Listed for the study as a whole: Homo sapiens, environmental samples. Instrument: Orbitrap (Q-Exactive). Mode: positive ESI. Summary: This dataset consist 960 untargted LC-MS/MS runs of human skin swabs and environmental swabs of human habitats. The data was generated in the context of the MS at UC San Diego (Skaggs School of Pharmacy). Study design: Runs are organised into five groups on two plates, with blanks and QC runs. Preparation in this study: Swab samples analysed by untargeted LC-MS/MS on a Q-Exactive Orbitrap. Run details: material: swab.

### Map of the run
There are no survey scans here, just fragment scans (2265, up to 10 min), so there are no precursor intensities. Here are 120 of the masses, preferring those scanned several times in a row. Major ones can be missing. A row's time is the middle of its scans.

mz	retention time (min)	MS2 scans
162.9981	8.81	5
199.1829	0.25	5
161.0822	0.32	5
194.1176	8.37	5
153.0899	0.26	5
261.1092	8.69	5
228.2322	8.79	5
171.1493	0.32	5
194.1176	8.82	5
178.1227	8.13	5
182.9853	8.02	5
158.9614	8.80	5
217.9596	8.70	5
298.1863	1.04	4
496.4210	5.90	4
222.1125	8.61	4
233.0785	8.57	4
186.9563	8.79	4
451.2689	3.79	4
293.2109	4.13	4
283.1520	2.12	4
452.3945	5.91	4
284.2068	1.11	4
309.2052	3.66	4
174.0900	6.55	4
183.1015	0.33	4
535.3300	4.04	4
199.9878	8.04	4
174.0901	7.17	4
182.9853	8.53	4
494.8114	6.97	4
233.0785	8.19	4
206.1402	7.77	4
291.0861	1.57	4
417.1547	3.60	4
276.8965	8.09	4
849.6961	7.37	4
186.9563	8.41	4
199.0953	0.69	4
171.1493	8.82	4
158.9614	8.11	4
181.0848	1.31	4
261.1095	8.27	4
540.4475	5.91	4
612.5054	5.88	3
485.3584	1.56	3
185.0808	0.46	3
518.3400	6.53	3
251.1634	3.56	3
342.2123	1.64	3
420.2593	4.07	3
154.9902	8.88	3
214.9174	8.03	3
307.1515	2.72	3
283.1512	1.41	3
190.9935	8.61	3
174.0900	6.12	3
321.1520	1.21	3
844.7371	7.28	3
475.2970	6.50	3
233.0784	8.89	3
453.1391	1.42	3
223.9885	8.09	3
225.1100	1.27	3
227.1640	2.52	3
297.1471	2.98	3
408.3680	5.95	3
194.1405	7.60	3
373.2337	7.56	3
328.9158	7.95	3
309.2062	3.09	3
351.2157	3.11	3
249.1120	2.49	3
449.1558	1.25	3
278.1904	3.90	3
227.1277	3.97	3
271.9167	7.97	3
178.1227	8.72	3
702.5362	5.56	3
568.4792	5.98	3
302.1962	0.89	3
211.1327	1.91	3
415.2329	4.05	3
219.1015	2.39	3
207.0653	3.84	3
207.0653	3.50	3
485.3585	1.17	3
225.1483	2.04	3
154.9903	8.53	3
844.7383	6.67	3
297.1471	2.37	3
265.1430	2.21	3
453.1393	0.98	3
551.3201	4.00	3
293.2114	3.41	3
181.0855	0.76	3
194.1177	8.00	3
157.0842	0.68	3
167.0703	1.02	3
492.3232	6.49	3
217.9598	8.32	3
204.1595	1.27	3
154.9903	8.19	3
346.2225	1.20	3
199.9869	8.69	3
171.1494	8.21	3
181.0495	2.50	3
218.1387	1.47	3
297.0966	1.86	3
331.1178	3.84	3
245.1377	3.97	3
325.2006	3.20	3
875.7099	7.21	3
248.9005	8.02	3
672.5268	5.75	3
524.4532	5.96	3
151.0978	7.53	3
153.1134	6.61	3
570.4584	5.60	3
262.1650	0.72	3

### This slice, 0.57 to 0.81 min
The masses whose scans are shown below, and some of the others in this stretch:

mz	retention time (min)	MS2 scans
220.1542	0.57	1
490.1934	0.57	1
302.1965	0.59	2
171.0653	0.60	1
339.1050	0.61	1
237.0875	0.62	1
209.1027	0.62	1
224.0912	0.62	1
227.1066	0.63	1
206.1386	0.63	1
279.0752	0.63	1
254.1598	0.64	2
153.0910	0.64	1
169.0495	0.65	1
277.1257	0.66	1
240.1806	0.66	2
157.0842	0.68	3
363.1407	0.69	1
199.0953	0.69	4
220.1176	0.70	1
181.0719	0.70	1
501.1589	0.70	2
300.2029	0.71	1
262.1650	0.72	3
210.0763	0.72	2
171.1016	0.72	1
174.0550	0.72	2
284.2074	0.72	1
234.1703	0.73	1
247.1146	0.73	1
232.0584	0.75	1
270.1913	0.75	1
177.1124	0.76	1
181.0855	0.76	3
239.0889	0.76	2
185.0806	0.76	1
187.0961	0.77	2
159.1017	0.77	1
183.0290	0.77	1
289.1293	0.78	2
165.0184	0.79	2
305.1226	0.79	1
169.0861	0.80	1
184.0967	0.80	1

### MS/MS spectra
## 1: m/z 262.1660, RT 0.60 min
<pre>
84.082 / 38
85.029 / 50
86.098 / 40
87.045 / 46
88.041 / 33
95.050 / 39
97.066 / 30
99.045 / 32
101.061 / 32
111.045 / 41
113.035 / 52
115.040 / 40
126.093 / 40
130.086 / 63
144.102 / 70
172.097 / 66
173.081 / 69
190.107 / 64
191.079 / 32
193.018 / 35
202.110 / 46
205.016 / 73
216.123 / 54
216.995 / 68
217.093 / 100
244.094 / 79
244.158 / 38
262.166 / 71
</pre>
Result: Level 3: CAR 5:0;O | C12H23NO5 | [M+H]+.
Annotated peaks:
m/z 85.029 C4H5O2+
m/z 130.086 C6H12NO2+
m/z 144.102 C7H14NO2+
m/z 172.097 C8H14NO3+ loss of C4H10O2
m/z 173.081 C8H13O4+ loss of C4H11NO
m/z 190.107 C8H16NO4+ loss of C4H8O
m/z 216.123 C10H18NO4+ loss of C2H6O
m/z 262.166 C12H24NO5+ precursor

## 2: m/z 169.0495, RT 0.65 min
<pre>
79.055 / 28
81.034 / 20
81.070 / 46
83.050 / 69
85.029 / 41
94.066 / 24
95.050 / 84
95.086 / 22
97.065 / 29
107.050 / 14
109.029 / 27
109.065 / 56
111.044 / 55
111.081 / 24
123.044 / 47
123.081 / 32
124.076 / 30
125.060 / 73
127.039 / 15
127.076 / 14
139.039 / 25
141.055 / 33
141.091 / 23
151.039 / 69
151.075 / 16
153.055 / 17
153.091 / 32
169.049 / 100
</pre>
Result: Composition C8H9O4+; not identified further.
Annotated peaks:
m/z 79.055 C6H7+ loss of C2H2O4
m/z 81.034 C5H5O+ loss of C3H4O3
m/z 81.070 C6H9+ loss of C2O4
m/z 83.050 C5H7O+ loss of C3H2O3
m/z 85.029 C4H5O2+ loss of C4H4O2
m/z 95.050 C6H7O+ loss of C2H2O3
m/z 97.065 C6H9O+ loss of C2O3
m/z 107.050 C7H7O+ loss of CH2O3
m/z 109.029 C6H5O2+ loss of C2H4O2
m/z 111.044 C6H7O2+ loss of C2H2O2
m/z 123.044 C7H7O2+ loss of CH2O2
m/z 125.060 C7H9O2+ loss of CO2
m/z 127.039 C6H7O3+ loss of C2H2O
m/z 139.039 C7H7O3+ loss of CH2O
m/z 141.055 C7H9O3+ loss of CO
m/z 151.039 C8H7O3+ loss of H2O
m/z 169.049 C8H9O4+ precursor

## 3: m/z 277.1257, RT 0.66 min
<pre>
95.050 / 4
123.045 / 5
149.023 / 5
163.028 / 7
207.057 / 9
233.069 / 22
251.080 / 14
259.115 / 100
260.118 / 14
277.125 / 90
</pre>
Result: Precursor loses H2O to 259.115. Ranked ion formulas (unconfirmed): C16H21O2S+, score 0.12. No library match.

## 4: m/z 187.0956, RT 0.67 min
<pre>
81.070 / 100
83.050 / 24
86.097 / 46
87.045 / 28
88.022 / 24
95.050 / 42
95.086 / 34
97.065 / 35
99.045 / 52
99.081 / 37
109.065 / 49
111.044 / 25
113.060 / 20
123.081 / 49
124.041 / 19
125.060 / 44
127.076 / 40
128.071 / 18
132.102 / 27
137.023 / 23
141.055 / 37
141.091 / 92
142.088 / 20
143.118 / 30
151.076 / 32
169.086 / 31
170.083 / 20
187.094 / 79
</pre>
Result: Precursor loses CH2O2 to 141.091, C2H6O to 141.055, C2H4O2 to 127.076, CH2O2 + H2O to 123.081. Fragments with one fitting formula: 141.091 C8H13O2+, 141.055 C7H9O3+, 128.071 C6H10NO2+, 127.076 C7H11O2+, 125.060 C7H9O2+, 123.081 C8H11O+, 113.060 C6H9O2+, 111.044 C6H7O2+, 109.065 C7H9O+, 99.081 C6H11O+, 99.045 C5H7O2+, 97.065 C6H9O+, 95.086 C7H11+, 95.050 C6H7O+, 87.045 C4H7O2+, 83.050 C5H7O+, 81.070 C6H9+. No formula scored well. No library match.

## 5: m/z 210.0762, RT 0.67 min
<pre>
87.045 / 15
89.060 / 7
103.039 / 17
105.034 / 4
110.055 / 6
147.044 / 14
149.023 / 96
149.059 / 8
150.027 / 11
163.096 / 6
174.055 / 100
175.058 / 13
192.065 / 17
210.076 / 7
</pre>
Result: Composition C10H12NO4+; not identified further.
Annotated peaks:
m/z 87.045 C4H7O2+
m/z 89.060 C4H9O2+
m/z 103.039 C4H7O3+
m/z 105.034 C7H5O+
m/z 147.044 C9H7O2+ loss of CH5NO2
m/z 149.023 C8H5O3+ loss of C2H7NO
m/z 149.059 C9H9O2+ loss of CH3NO2
m/z 174.055 C10H8NO2+ loss of 2 H2O
m/z 192.065 C10H10NO3+ loss of H2O
m/z 210.076 C10H12NO4+ precursor

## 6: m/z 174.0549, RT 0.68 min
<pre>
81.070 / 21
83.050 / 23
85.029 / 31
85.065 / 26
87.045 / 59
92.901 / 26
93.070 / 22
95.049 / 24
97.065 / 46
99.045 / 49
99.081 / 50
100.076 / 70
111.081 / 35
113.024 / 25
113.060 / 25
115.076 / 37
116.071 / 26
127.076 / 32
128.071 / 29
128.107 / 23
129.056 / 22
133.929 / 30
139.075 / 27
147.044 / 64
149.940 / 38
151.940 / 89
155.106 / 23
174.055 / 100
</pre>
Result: Tentative composition C10H8NO2+. Another ion of the same compound would help confirm this.

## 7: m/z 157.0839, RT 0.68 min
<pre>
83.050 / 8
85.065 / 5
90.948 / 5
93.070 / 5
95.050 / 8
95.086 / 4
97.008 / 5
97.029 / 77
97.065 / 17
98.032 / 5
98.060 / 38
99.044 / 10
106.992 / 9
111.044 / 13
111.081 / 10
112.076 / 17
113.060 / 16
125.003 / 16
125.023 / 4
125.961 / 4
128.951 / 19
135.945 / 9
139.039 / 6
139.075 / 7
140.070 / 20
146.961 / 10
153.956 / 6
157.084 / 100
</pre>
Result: Tentative composition C6H14NaO3+. The call may need more than this one scan. Some main peaks are unassigned, so the spectrum may be mixed.

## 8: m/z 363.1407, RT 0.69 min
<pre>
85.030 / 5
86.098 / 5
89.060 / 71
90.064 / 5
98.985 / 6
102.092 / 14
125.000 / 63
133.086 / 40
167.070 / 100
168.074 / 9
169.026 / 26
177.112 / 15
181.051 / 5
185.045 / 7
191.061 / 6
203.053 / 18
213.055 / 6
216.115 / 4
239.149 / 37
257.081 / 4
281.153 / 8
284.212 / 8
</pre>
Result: C12H28O10P+; most likely C12H27O10P as [M+H]+. No structure assigned. Class: Organic phosphoric acids and derivatives.
Chance of each structure for C12H27O10P [M+H]+:
hexaethylene glycol monophosphate, O=P(O)(O)OCCOCCOCCOCCOCCOCCO, p=45%
bis[2-[2-(2-hydroxyethoxy)ethoxy]ethyl] hydrogen phosphate, O=P(O)(OCCOCCOCCO)OCCOCCOCCO, p=4%
something else, p=51%
Annotated peaks:
m/z 89.060 C4H9O2+
m/z 125.000 C2H6O4P+
m/z 133.086 C6H13O3+
m/z 167.070 C9H11O3+
m/z 169.026 C4H10O5P+
m/z 177.112 C8H17O4+
m/z 185.045 C8H9O5+
m/z 239.149 C10H23O6+

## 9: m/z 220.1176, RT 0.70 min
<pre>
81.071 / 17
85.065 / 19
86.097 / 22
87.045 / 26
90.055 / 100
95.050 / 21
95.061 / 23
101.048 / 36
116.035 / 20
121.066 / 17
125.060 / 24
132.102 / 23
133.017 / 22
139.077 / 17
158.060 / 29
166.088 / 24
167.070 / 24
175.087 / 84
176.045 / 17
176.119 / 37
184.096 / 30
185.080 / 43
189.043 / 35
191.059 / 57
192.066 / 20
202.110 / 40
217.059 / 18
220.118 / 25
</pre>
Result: Tentatively pantothenic acid, CC(C)(CO)C(O)C(=O)NCCC(=O)O (C9H17NO5, [M+H]+).

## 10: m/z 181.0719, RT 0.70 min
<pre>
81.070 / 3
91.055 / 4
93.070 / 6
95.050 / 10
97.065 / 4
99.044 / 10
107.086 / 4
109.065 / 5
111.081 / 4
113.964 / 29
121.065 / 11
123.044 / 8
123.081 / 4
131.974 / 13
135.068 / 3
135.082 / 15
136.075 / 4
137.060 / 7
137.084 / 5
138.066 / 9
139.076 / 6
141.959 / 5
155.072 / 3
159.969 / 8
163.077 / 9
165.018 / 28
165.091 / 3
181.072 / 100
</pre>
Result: Tentative composition C7H9N4O2+.

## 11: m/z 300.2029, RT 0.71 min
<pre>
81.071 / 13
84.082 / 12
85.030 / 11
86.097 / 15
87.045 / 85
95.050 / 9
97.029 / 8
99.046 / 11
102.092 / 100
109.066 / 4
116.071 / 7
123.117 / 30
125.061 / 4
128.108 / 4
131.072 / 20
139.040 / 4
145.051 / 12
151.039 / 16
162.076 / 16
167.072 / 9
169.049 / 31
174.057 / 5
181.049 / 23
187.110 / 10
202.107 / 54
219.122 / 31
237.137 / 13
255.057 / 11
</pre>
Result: Tentative composition C12H30NO7+. The call may need more than this one scan.
Annotated peaks:
m/z 87.045 C4H7O2+
m/z 97.029 C5H5O2+
m/z 123.117 C9H15+
m/z 125.061 C7H9O2+
m/z 139.040 C7H7O3+
m/z 162.076 C6H12NO4+
m/z 202.107 C9H16NO4+
m/z 219.122 C10H19O5+

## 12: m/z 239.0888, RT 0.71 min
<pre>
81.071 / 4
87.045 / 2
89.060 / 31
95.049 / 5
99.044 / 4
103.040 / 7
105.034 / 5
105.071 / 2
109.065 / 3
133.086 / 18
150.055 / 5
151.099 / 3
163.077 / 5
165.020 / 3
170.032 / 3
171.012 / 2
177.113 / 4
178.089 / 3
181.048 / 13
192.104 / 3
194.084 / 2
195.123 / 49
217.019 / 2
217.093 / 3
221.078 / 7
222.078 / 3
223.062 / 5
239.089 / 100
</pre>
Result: C10H16NaO5+; most likely C10H16O5 as [M+Na]+. No structure assigned. A better scan would help confirm this.
Annotated peaks:
m/z 81.071 C6H9+
m/z 89.060 C4H9O2+
m/z 95.049 C6H7O+
m/z 99.044 C5H7O2+
m/z 103.040 C4H7O3+
m/z 105.034 C7H5O+
m/z 109.065 C7H9O+
m/z 133.086 C6H13O3+
m/z 181.048 C7H10NaO4+ loss of C3H6O
m/z 221.078 C10H14NaO4+ loss of H2O
m/z 239.089 C10H16NaO5+ precursor

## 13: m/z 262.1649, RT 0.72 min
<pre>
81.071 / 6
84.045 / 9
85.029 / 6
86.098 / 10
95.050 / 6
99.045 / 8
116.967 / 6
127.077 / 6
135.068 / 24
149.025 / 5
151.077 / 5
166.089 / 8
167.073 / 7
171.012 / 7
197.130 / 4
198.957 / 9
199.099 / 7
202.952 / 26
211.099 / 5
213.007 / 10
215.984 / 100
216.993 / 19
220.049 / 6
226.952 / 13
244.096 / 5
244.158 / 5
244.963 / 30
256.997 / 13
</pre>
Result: Composition C12H24NO5+; not identified further. A better scan would help confirm this. Some main peaks are unassigned, so the spectrum may be mixed.

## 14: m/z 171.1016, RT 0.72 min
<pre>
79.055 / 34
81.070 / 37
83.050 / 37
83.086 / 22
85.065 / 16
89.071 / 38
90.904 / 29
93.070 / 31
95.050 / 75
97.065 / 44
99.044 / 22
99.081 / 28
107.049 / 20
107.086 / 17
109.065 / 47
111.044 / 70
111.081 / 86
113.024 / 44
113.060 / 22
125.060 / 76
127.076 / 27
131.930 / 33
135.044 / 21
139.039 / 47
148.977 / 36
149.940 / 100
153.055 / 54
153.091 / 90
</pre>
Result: C9H15O3+; most likely C9H14O3 as [M+H]+. No structure assigned.
Annotated peaks:
m/z 79.055 C6H7+ loss of C3H8O3
m/z 81.070 C6H9+ loss of C3H6O3
m/z 83.050 C5H7O+ loss of C4H8O2
m/z 83.086 C6H11+ loss of C3H4O3
m/z 85.065 C5H9O+ loss of C4H6O2
m/z 93.070 C7H9+ loss of C2H6O3
m/z 95.050 C6H7O+ loss of C3H8O2
m/z 97.065 C6H9O+ loss of C3H6O2
m/z 99.044 C5H7O2+ loss of C4H8O
m/z 99.081 C6H11O+ loss of C3H4O2
m/z 107.049 C7H7O+
m/z 107.086 C8H11+ loss of CH2O2 + H2O
m/z 109.065 C7H9O+ loss of C2H6O2
m/z 111.044 C6H7O2+ loss of C3H8O
m/z 111.081 C7H11O+ loss of C2H4O2
m/z 113.024 C5H5O3+ loss of C4H10
m/z 113.060 C6H9O2+ loss of C3H6O
m/z 125.060 C7H9O2+ loss of C2H6O
m/z 127.076 C7H11O2+ loss of C2H4O
m/z 153.091 C9H13O2+ loss of H2O

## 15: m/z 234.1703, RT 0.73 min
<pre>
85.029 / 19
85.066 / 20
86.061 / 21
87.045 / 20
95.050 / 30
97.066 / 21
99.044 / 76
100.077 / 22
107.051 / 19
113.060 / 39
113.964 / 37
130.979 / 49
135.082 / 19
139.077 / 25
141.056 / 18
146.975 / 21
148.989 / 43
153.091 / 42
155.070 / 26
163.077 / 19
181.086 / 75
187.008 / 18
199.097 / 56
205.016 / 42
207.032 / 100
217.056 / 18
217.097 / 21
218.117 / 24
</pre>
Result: C11H24NO4+; most likely C11H20O4 as [M+NH4]+. No structure assigned. Some main peaks are unassigned, so the spectrum may be mixed.

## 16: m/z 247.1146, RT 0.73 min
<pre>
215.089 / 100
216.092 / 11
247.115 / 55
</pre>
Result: Tentative composition C9H20NaO6+. A better scan would help confirm this.
Annotated peaks:
m/z 215.089 C8H16NaO5+ loss of CH4O
m/z 247.115 C9H20NaO6+ precursor

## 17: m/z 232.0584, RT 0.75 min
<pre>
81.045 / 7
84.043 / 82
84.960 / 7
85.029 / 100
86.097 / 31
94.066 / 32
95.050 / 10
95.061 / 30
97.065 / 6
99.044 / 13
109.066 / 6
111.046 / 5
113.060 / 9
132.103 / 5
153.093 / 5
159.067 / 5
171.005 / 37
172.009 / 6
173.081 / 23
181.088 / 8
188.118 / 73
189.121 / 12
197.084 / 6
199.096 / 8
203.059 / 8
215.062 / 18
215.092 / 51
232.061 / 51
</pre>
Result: Fragments with one fitting formula: 113.060 C6H9O2+, 99.044 C5H7O2+, 97.065 C6H9O+, 95.061 C5H7N2+, 95.050 C6H7O+, 94.066 C6H8N+, 85.029 C4H5O2+. No formula scored well. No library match.

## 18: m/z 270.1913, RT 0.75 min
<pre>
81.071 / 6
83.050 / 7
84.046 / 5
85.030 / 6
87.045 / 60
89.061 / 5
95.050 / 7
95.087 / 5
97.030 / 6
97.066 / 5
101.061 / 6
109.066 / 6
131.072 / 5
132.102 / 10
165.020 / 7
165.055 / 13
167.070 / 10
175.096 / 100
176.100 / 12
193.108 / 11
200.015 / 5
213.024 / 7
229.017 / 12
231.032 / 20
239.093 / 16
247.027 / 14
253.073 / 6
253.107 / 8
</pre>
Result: C11H28NO6+; most likely C11H24O6 as [M+NH4]+. No structure assigned. A better scan would help confirm this.
Annotated peaks:
m/z 87.045 C4H7O2+
m/z 95.087 C7H11+
m/z 175.096 C8H15O4+
m/z 193.108 C8H17O5+

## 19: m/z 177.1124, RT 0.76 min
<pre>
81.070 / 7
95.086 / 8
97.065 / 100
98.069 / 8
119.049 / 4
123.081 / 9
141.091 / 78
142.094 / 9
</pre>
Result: C8H17O4+; most likely C8H16O4 as [M+H]+. No structure assigned.
Chance of each structure for C8H16O4 [M+H]+:
CC(O)C1(O)CCC(O)OC1C (in silico), p=18%
2,3-Dihydropyrenophorolic acid, CC(O)CCC(O)CCC(=O)O, p=4%
something else, p=78%
Annotated peaks:
m/z 81.070 C6H9+
m/z 95.086 C7H11+
m/z 97.065 C6H9O+
m/z 123.081 C8H11O+ loss of 3 H2O
m/z 141.091 C8H13O2+ loss of 2 H2O

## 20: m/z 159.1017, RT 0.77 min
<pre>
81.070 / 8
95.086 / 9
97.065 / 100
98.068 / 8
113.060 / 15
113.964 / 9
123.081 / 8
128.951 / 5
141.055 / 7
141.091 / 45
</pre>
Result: C8H15O3+; most likely C8H14O3 as [M+H]+. No structure assigned.
Annotated peaks:
m/z 81.070 C6H9+ loss of C2H6O3
m/z 95.086 C7H11+ loss of CH2O2 + H2O
m/z 97.065 C6H9O+ loss of C2H6O2
m/z 113.060 C6H9O2+ loss of C2H6O
m/z 123.081 C8H11O+ loss of 2 H2O
m/z 141.091 C8H13O2+ loss of H2O

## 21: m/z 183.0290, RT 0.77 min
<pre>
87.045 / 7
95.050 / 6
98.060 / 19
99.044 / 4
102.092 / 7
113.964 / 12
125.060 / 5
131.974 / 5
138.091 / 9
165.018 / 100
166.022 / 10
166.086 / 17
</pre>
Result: C8H7O5+; most likely C8H6O5 as [M+H]+. No structure assigned.
Annotated peaks:
m/z 95.050 C6H7O+ loss of C2O4
m/z 99.044 C5H7O2+ loss of C3O3
m/z 165.018 C8H5O4+ loss of H2O

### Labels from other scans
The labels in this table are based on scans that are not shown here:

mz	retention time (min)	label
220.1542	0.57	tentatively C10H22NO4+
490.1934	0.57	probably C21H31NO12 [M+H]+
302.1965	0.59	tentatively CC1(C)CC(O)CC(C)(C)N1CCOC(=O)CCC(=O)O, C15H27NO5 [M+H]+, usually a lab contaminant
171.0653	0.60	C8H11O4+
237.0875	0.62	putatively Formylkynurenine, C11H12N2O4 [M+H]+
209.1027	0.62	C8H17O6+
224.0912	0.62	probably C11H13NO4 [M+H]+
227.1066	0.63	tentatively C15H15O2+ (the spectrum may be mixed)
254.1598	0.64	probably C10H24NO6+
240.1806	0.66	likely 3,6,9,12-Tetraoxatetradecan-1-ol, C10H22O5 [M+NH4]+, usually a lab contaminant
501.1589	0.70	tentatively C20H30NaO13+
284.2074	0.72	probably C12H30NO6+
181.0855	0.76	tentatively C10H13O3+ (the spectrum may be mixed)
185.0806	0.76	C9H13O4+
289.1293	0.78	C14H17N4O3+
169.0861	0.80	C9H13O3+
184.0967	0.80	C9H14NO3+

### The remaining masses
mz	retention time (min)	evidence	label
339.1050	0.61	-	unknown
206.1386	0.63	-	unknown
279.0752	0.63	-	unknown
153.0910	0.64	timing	probably [M+H-H2O]+ of the molecule that gives 171.1016 (C9H14O3)
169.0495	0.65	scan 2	C8H9O4+
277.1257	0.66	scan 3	unknown
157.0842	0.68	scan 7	tentatively C6H14NaO3+ (the spectrum may be mixed)
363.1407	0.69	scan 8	probably C12H27O10P [M+H]+
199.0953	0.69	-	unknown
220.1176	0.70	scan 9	tentatively pantothenic acid, C9H17NO5 [M+H]+
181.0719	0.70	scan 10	tentatively C7H9N4O2+
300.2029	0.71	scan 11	tentatively C12H30NO7+
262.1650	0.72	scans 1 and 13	CAR 5:0;O, C12H23NO5 [M+H]+
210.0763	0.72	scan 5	C10H12NO4+
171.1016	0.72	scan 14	probably C9H14O3 [M+H]+
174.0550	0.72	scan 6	tentatively C10H8NO2+
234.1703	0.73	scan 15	probably C11H20O4 [M+NH4]+ (the spectrum may be mixed)
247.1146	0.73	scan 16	tentatively C9H20NaO6+
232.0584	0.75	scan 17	unknown
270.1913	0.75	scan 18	probably C11H24O6 [M+NH4]+
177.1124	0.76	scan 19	probably C8H16O4 [M+H]+
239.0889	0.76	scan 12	probably C10H16O5 [M+Na]+
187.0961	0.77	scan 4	unknown
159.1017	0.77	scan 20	probably C8H14O3 [M+H]+
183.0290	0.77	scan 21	probably C8H6O5 [M+H]+
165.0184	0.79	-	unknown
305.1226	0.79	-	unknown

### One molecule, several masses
- At 0.72 min, 2 masses probably come from one molecule, C9H14O3: 171.1016 [M+H]+ and 153.0910 [M+H-H2O]+.